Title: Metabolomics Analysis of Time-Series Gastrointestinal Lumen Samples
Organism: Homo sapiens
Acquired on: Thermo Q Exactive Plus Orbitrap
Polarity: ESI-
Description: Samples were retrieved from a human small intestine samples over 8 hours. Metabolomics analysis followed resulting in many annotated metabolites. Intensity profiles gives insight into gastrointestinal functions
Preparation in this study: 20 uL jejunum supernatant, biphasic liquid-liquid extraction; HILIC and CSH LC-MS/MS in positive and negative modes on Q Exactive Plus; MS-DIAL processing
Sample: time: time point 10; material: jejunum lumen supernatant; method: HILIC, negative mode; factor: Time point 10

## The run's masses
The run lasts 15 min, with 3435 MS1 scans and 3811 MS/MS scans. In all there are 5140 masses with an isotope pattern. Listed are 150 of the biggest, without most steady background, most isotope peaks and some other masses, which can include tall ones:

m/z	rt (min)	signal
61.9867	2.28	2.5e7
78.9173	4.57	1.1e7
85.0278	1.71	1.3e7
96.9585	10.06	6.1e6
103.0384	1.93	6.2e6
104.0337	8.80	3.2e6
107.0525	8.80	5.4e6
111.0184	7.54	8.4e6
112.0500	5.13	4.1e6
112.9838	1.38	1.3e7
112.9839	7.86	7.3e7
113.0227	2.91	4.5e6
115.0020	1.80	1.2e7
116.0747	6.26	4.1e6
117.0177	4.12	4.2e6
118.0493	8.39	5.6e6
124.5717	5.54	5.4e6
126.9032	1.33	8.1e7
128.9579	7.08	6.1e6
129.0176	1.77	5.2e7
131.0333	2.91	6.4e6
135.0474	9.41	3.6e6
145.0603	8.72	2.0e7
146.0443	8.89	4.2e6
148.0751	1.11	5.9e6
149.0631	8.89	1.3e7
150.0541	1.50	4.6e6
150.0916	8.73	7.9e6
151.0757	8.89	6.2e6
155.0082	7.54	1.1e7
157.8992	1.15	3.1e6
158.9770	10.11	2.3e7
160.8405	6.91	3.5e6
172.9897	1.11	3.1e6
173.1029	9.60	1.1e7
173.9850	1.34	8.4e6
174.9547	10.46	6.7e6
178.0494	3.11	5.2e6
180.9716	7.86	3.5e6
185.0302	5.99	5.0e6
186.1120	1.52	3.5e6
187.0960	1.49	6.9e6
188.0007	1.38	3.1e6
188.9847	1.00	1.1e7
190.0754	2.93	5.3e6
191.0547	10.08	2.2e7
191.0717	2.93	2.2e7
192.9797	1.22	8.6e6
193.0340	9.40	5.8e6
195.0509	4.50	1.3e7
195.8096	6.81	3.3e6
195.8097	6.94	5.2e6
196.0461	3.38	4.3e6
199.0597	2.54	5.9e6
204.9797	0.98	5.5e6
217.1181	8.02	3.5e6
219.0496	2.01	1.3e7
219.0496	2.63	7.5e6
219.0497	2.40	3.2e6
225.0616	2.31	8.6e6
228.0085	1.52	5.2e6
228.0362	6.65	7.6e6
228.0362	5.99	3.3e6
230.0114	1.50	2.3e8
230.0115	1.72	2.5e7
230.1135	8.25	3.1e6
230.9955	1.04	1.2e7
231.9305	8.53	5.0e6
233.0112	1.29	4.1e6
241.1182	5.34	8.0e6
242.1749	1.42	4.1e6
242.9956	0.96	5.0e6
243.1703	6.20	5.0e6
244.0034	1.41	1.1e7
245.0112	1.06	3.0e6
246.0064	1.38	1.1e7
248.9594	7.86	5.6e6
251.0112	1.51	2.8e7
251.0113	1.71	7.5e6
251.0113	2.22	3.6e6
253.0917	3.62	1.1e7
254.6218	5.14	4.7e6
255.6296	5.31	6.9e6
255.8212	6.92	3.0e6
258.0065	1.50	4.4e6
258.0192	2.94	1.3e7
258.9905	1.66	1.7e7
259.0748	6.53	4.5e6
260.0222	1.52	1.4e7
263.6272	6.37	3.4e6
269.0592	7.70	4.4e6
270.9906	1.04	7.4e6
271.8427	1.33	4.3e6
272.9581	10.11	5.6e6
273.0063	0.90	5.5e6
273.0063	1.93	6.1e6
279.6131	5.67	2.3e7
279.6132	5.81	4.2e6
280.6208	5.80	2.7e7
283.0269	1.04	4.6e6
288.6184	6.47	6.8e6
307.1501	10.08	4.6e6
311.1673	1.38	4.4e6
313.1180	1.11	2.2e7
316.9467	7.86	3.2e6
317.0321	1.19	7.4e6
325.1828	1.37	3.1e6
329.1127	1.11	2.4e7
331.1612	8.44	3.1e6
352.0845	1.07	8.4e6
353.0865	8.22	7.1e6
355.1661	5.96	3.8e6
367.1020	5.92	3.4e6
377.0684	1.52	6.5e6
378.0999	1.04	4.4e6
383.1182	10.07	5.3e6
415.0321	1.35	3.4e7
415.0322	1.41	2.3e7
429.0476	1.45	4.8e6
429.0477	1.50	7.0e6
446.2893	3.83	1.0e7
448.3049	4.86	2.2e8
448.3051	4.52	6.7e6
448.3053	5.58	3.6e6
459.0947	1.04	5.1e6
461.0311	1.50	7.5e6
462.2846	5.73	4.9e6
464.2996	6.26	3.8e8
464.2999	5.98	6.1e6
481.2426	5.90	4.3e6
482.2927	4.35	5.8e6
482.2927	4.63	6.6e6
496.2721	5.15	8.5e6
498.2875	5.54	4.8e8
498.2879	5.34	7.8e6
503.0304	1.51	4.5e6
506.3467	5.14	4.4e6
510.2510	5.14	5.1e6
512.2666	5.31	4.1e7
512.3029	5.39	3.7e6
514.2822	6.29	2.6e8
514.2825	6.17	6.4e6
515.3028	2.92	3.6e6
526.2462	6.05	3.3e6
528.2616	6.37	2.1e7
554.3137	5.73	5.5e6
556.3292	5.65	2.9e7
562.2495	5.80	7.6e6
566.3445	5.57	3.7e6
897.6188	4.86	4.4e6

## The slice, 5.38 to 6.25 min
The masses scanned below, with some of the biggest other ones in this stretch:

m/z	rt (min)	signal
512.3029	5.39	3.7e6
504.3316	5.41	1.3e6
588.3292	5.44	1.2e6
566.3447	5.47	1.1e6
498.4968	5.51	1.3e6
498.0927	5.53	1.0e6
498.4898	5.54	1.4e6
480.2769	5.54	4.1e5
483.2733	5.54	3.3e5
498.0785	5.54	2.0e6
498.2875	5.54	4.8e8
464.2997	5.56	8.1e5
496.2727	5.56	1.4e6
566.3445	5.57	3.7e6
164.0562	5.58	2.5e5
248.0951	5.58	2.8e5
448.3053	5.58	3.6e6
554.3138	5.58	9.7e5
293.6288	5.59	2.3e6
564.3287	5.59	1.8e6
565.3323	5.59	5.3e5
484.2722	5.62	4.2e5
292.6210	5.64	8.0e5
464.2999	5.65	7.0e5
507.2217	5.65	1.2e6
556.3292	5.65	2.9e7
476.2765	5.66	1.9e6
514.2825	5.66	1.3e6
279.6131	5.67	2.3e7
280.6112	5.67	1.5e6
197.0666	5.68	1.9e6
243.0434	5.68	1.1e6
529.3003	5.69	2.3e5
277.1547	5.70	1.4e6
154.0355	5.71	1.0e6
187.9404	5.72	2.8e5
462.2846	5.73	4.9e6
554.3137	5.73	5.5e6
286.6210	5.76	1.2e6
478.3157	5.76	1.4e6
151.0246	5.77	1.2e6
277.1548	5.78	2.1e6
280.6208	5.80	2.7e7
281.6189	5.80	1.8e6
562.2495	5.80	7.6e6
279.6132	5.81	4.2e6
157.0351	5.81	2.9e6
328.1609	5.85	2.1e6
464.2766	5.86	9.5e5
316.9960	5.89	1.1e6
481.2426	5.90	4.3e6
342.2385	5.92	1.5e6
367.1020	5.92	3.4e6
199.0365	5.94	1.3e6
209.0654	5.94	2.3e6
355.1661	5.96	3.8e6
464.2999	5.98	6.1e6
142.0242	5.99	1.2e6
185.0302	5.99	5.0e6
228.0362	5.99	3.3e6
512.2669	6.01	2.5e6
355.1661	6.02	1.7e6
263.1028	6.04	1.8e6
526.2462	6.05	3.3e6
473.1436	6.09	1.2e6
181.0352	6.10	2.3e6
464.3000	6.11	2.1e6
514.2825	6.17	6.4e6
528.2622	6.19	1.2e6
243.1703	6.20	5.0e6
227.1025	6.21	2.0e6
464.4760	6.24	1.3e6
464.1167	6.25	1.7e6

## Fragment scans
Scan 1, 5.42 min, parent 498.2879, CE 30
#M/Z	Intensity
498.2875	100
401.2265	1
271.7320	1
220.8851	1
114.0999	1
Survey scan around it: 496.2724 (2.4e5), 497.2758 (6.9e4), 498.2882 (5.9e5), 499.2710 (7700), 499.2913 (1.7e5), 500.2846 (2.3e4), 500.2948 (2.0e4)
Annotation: Ion formula probably C26H44NO6S-. A better scan would help confirm this.

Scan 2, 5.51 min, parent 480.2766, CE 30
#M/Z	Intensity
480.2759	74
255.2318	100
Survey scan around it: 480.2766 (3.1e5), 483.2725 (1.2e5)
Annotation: Ion formula probably C26H42NO5S-.
Assigned peaks: 255.2318: C16H31O2-; 480.2759: C26H42NO5S- (precursor)
Ranked candidates for C26H43NO5S [M-H]-: CC(CCC(=O)NCCS(=O)(=O)O)C1CCC2C3CC=C4CC(O)CCC4(C)C3CCC12C: 0.25; CC(C)=CCCC(C)=CCCC(C)=CCSCC(NC(=O)C(C)C(C)C(C)C(=O)O)C(=O)O: 0.04; other: 0.71

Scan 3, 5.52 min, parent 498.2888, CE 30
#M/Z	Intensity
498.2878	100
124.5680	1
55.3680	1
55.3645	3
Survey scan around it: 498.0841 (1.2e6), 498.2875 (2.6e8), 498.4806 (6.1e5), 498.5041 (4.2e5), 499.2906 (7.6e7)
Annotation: Ion formula probably C26H44NO6S-. A better scan would help confirm this.

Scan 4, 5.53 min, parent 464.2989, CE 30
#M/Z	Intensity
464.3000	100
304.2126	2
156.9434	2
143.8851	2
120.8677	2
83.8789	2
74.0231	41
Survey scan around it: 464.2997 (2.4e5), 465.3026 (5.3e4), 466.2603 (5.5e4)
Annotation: Likely formula C26H43NO6 ([M-H]-, ion C26H42NO6-). Likely class: Steroids and steroid derivatives.
Assigned peaks: 74.0231: C2H4NO2-; 464.3000: C26H42NO6- (precursor)
Ranked candidates for C26H43NO6 [M-H]-: CC(CCC(=O)NCC(=O)O)C1CCC2C3CC(O)C4C(O)CCCC4(C)C3CC(O)C12C: 0.17; CC(CCC(=O)NCC(=O)O)C1CCC2C3C(O)CC4CC(O)CCC4(C)C3CC(C)C12O: 0.08; CC(CCC(=O)NCC(=O)O)C1CCC2C3CC(O)C4CC(O)CCC4(C)C3CC(O)C12C: 0.07; glycohyocholic acid, CC(CCC(=O)NCC(=O)O)C1CCC2C3C(O)C(O)C4CC(O)CCC4(C)C3CCC12C: 0.05; CC12CCC3C(CCC4CCC(O)C(O)C43C)C1CCC2C(CO)CCC(=O)NCC(=O)O: 0.04; other: 0.59

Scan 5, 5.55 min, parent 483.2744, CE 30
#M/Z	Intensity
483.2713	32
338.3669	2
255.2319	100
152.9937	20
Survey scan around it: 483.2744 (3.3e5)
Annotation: A weak lead: LPG 16:0, C22H45O9P, [M-H]-.
Assigned peaks: 152.9937: C3H6O5P-; 255.2319: C16H31O2-; 483.2713: C22H44O9P- (precursor)

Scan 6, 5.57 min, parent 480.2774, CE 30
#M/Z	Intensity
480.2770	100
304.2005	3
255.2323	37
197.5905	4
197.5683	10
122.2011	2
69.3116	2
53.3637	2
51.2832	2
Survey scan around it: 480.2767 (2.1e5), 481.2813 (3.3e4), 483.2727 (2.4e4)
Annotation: Ion formula probably C26H42NO5S-. This ion alone may not settle the call.

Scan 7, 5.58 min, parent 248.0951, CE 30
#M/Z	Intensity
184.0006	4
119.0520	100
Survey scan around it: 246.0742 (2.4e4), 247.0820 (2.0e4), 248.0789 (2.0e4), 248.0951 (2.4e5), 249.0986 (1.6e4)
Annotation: Likely formula C10H19NO4S ([M-H]-, ion C10H18NO4S-). Likely class: Carboxylic acids and derivatives.
Assigned peaks: 119.0520: C5H11OS- loss of C5H7NO3

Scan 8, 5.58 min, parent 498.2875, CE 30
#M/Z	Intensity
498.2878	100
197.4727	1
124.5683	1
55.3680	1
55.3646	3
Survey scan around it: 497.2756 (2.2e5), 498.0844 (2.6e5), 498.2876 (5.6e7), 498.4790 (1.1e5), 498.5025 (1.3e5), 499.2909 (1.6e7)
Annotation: Ion formula probably C26H44NO6S-. A better scan would help confirm this.

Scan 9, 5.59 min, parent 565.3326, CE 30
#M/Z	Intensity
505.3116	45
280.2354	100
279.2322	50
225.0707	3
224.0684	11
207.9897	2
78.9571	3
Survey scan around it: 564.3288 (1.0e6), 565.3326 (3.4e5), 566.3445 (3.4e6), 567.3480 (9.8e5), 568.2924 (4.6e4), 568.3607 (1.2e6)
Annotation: Ion formula C27H51NO9P-; adduct and structure open. Likely class: Glycerophospholipids. The selected precursor is its M+1 isotope peak.

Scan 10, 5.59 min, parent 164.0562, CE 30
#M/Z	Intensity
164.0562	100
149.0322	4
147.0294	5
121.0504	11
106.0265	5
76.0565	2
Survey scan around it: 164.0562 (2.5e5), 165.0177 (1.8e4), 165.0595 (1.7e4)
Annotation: Tentatively 7-MeG, Cn1cnc2nc(N)nc(O)c21 (C6H7N5O, [M-H]-). Likely class: Imidazopyrimidines.
Assigned peaks: 106.0265: C4H2N4-•; 121.0504: C5H5N4- loss of HNCO; 149.0322: C5H3N5O-•; 164.0562: C6H6N5O- (precursor)
Ranked candidates for C6H7N5O [M-H]-: 7-MeG, Cn1cnc2nc(N)nc(O)c21: 0.51; 9-Methylguanine, Cn1cnc2c(O)nc(N)nc21: 0.06; 3-Methyl-guanine, Cn1c(N)nc(=O)c2[nH]cnc21: 0.04; other: 0.39

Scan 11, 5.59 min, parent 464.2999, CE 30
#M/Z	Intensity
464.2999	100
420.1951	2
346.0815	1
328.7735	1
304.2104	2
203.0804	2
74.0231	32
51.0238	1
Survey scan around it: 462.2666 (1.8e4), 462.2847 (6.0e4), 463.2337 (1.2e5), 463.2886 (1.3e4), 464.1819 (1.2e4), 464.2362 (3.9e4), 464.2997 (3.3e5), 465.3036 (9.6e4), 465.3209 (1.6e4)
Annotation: Likely formula C26H43NO6 ([M-H]-, ion C26H42NO6-). Likely class: Steroids and steroid derivatives.
Assigned peaks: 51.0238: C4H3-; 74.0231: C2H4NO2-; 304.2104: C15H30NO5- loss of C11H12O; 464.2999: C26H42NO6- (precursor)
Ranked candidates for C26H43NO6 [M-H]-: CC(CCC(=O)NCC(=O)O)C1CCC2C3C(O)CC4CC(O)CCC4(C)C3CC(C)C12O: 0.15; CC(CCC(=O)NCC(=O)O)C1CCC2C3CC(O)C4C(O)CCCC4(C)C3CC(O)C12C: 0.08; CC(CCC(=O)NCC(=O)O)C1CCC2C3CC(O)C4CC(O)CCC4(C)C3CC(O)C12C: 0.07; glycohyocholic acid, CC(CCC(=O)NCC(=O)O)C1CCC2C3C(O)C(O)C4CC(O)CCC4(C)C3CCC12C: 0.05; CC12CCC3C(CCC4CCC(O)C(O)C43C)C1CCC2C(CO)CCC(=O)NCC(=O)O: 0.04; other: 0.61

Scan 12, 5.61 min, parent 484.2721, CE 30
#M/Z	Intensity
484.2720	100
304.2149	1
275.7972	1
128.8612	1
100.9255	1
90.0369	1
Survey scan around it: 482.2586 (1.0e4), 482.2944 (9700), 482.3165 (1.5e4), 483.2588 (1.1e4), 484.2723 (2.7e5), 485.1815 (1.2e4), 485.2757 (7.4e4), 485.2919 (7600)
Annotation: Ion formula probably C22H44O9P-. The selected precursor is its M+1 isotope peak.

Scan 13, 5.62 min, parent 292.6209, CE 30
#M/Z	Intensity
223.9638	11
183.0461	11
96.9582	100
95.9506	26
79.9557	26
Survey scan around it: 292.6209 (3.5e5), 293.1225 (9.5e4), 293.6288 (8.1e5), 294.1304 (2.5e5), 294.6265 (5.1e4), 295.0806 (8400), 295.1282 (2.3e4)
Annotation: Reads as multiply charged ion. This ion alone may not settle the call.

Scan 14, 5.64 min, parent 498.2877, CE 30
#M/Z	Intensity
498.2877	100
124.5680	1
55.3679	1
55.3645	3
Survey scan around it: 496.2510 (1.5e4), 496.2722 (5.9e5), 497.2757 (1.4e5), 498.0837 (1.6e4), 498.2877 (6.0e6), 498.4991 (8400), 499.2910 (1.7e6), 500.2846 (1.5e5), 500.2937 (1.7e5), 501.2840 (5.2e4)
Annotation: Ion formula probably C23H46O9P-. The selected precursor is its M+1 isotope peak.

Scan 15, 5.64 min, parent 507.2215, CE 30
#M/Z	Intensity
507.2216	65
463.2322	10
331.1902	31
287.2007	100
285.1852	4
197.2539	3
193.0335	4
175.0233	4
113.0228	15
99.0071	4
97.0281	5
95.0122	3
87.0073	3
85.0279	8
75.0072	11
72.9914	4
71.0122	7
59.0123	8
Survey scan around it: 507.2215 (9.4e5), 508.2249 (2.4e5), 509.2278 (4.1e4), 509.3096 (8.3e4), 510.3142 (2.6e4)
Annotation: Likely formula C26H36O10 ([M-H]-, ion C26H35O10-).

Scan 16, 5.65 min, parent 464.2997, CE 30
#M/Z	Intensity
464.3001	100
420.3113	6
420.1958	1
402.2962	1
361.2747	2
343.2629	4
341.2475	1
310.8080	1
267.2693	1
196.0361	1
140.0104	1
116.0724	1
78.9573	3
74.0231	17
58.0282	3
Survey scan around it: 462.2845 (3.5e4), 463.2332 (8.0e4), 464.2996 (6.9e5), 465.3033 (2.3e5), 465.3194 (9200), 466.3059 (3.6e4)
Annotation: Likely formula C26H43NO6 ([M-H]-, ion C26H42NO6-). Likely class: Steroids and steroid derivatives.
Assigned peaks: 74.0231: C2H4NO2-; 343.2629: C23H35O2- loss of C3H7NO4; 402.2962: C25H40NO3- loss of CH2O3; 464.3001: C26H42NO6- (precursor)
Ranked candidates for C26H43NO6 [M-H]-: CC(CCC(=O)NCC(=O)O)C1CCC2C3CC(O)C4CC(O)CCC4(C)C3CC(O)C12C: 0.07; CC(CCC(=O)NCC(=O)O)C1CCC2C3(O)CCC4CC(O)CCC4(C)C3CC(O)C12C: 0.04; CC(CC(O)C(=O)NCC(=O)O)C1CCC2C3CCC4CC(O)CCC4(C)C3CC(O)C12C (in silico): 0.04; CC(CC(O)C(=O)NCC(=O)O)C1CCC2C3C(O)CC4CC(O)CCC4(C)C3CCC12C (in silico): 0.04; CC12CCC3C(CCC4CCC(O)C(O)C43C)C1CCC2C(CO)CCC(=O)NCC(=O)O: 0.03; other: 0.78

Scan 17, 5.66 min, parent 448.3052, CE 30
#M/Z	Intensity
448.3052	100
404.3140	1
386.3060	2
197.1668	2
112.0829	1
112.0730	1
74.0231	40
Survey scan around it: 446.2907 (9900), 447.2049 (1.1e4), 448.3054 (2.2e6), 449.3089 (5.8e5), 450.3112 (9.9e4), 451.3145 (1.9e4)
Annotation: Ion formula C26H42NO5-; adduct and structure open. Likely class: Steroids and steroid derivatives.
Assigned peaks: 74.0231: C2H4NO2-; 448.3052: C26H42NO5- (precursor)

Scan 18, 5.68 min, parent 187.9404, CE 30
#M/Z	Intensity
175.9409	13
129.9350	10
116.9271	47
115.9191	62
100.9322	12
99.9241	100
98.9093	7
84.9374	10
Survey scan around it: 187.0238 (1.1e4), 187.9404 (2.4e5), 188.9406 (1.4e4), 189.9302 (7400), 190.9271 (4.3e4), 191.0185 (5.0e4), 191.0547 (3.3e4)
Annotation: Reads as inorganic or metal-containing ion.

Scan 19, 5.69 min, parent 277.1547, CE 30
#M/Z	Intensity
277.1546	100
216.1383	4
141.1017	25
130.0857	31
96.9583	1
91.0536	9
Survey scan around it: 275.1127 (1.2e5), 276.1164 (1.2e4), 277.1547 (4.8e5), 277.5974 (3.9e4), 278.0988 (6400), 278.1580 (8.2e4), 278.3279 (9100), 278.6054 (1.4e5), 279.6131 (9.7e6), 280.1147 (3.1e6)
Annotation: [M-H]- of C15H22N2O3; a weak lead is H-Phe-Leu-OH, CC(C)CC(NC(=O)C(N)Cc1ccccc1)C(=O)O or something close to it. Likely class: Carboxylic acids and derivatives.
Assigned peaks: 91.0536: C7H7- loss of C8H14N2O3; 130.0857: C6H12NO2- loss of C9H9NO; 141.1017: C7H13N2O- loss of C8H8O2; 216.1383: C14H18NO- loss of CH3NO2; 277.1546: C15H21N2O3- (precursor)
Ranked candidates for C15H22N2O3 [M-H]-: H-Phe-Leu-OH, CC(C)CC(NC(=O)C(N)Cc1ccccc1)C(=O)O: 0.18; Phenylalanylisoleucine, CCC(C)C(NC(=O)C(N)Cc1ccccc1)C(=O)O: 0.12; other: 0.70

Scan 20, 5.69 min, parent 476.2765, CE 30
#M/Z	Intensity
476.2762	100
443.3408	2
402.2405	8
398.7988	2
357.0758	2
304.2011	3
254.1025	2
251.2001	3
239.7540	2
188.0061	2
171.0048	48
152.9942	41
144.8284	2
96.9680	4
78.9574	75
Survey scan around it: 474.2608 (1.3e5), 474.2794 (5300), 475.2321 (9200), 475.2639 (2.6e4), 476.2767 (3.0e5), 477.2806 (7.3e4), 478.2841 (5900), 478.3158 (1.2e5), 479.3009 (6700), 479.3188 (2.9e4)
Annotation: Ion formula C23H43NO7P-; adduct and structure open. Likely class: Glycerophospholipids.
Assigned peaks: 78.9574: O3P-; 96.9680: H2O4P-; 152.9942: C3H6O5P-; 171.0048: C3H8O6P-; 251.2001: C16H27O2-; 304.2011: C15H31NO3P- loss of C8H12O4; 476.2762: C23H43NO7P- (precursor)

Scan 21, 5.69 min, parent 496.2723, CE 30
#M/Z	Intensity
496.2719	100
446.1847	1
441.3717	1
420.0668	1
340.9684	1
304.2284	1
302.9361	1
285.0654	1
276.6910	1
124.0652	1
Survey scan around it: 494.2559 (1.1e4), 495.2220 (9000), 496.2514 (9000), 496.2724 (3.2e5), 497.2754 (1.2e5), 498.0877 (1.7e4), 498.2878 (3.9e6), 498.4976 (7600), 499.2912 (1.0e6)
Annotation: Ion formula probably C26H42NO6S-. This ion alone may not settle the call.

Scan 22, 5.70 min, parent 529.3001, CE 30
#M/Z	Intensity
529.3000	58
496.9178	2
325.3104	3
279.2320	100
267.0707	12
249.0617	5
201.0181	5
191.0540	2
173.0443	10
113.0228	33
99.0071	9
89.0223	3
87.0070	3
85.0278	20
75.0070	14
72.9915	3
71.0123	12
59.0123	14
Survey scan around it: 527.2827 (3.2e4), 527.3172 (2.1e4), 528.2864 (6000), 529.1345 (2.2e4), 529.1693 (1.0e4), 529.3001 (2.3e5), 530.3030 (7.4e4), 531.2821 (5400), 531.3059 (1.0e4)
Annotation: Ion formula C27H45O10-; adduct and structure open.

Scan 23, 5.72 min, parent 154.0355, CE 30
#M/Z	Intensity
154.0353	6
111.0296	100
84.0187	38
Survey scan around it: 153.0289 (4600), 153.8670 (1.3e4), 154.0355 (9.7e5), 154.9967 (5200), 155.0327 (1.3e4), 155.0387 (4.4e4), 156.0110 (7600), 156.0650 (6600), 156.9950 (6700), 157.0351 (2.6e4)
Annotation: Likely formula C4H5N5O2 ([M-H]-, ion C4H4N5O2-). A better scan would help confirm this.

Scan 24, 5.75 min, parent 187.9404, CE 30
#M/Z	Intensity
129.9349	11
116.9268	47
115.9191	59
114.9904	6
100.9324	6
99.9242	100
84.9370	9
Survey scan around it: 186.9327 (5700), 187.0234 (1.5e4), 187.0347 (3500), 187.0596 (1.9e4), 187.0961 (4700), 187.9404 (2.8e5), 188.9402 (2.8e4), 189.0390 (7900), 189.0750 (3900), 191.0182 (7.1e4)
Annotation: Reads as inorganic or metal-containing ion.

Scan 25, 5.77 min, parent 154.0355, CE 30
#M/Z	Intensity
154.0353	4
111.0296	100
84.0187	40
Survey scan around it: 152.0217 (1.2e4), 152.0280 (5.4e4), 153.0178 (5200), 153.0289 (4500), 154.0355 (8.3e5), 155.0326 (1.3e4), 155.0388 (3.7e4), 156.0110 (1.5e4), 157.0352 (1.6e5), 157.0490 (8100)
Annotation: Likely formula C4H5N5O2 ([M-H]-, ion C4H4N5O2-). A better scan would help confirm this.

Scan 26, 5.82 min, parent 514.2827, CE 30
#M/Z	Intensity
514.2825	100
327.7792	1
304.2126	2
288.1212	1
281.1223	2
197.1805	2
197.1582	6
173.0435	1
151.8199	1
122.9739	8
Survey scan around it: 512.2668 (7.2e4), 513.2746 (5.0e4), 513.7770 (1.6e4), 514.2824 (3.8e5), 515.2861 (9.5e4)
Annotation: Ion formula probably C26H44NO7S-. A better scan would help confirm this.

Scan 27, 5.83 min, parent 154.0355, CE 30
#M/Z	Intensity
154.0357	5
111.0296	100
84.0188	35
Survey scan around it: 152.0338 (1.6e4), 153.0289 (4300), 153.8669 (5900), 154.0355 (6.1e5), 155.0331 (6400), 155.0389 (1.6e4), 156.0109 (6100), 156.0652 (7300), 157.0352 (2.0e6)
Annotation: Likely formula C4H5N5O2 ([M-H]-, ion C4H4N5O2-). A better scan would help confirm this.

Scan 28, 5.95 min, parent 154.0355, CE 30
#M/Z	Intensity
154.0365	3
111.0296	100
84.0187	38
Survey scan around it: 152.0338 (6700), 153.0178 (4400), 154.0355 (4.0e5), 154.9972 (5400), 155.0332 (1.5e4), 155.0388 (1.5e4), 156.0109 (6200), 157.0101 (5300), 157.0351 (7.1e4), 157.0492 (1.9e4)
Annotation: Likely formula C4H5N5O2 ([M-H]-, ion C4H4N5O2-). A better scan would help confirm this.

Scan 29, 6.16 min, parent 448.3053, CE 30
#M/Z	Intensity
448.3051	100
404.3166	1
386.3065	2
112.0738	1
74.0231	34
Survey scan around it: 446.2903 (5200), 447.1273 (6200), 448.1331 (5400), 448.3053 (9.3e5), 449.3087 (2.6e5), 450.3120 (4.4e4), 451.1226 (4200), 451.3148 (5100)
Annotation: Ion formula C26H42NO5-; adduct and structure open. Likely class: Steroids and steroid derivatives.
Assigned peaks: 74.0231: C2H4NO2-; 448.3051: C26H42NO5- (precursor)

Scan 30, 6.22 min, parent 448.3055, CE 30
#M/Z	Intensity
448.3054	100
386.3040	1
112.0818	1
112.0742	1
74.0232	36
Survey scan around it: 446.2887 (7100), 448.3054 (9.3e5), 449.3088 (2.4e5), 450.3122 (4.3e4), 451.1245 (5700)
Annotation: Ion formula C26H42NO5-; adduct and structure open. Likely class: Steroids and steroid derivatives.
Assigned peaks: 74.0232: C2H4NO2-; 448.3054: C26H42NO5- (precursor)

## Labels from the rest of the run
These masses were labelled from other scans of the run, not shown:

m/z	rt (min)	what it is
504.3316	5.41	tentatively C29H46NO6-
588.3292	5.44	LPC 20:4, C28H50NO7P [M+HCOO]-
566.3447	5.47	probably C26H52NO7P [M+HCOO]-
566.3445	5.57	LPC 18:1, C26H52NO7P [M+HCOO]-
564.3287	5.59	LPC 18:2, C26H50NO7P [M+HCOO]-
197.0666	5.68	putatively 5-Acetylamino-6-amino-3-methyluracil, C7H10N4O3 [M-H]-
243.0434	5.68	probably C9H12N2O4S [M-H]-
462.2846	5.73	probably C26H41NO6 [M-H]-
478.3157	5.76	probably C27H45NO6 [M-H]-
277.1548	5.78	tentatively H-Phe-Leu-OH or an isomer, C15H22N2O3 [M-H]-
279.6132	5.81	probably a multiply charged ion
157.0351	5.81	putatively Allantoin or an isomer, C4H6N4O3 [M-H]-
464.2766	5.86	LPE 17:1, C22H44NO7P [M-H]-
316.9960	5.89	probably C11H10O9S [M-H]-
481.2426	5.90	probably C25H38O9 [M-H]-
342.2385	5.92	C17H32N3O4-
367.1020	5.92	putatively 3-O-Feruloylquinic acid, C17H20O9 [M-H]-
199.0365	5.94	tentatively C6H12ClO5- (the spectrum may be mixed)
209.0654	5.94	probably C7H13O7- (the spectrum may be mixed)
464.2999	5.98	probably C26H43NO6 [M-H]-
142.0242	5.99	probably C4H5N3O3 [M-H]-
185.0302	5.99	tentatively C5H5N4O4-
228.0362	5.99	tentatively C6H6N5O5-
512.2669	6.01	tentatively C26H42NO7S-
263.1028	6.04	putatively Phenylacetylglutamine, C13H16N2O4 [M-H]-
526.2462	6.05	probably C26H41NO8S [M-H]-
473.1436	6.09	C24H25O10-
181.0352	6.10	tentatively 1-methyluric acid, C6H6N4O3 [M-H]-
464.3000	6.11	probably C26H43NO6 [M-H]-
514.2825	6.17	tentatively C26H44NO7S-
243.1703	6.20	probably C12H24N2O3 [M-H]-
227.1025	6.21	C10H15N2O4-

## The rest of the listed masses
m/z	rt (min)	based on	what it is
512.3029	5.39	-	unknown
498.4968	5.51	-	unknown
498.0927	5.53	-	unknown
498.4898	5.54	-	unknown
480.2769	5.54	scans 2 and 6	tentatively C26H42NO5S-
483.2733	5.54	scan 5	tentatively LPG 16:0, C22H45O9P [M-H]-
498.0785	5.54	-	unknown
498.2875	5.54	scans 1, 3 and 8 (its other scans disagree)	tentatively C26H44NO6S-
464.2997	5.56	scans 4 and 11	probably C26H43NO6 [M-H]-
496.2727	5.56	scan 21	tentatively C26H42NO6S-
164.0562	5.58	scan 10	tentatively 7-MeG, C6H7N5O [M-H]-
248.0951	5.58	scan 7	probably C10H19NO4S [M-H]-
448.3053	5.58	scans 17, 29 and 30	C26H42NO5-
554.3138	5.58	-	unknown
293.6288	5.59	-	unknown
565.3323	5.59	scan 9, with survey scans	probably an isotope peak of 564.3287
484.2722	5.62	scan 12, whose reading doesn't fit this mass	unknown
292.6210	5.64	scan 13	probably a multiply charged ion
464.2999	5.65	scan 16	probably C26H43NO6 [M-H]-
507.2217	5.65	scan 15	probably C26H36O10 [M-H]-
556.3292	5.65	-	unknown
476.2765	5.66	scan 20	C23H43NO7P-
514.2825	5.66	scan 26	tentatively C26H44NO7S-
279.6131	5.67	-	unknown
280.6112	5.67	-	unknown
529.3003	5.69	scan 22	probably C27H45O10-
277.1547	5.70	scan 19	tentatively H-Phe-Leu-OH or an isomer, C15H22N2O3 [M-H]-
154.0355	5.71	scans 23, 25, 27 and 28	probably C4H5N5O2 [M-H]-
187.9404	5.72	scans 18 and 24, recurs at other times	probably an inorganic or metal-containing ion (perhaps background, or a peak's tail)
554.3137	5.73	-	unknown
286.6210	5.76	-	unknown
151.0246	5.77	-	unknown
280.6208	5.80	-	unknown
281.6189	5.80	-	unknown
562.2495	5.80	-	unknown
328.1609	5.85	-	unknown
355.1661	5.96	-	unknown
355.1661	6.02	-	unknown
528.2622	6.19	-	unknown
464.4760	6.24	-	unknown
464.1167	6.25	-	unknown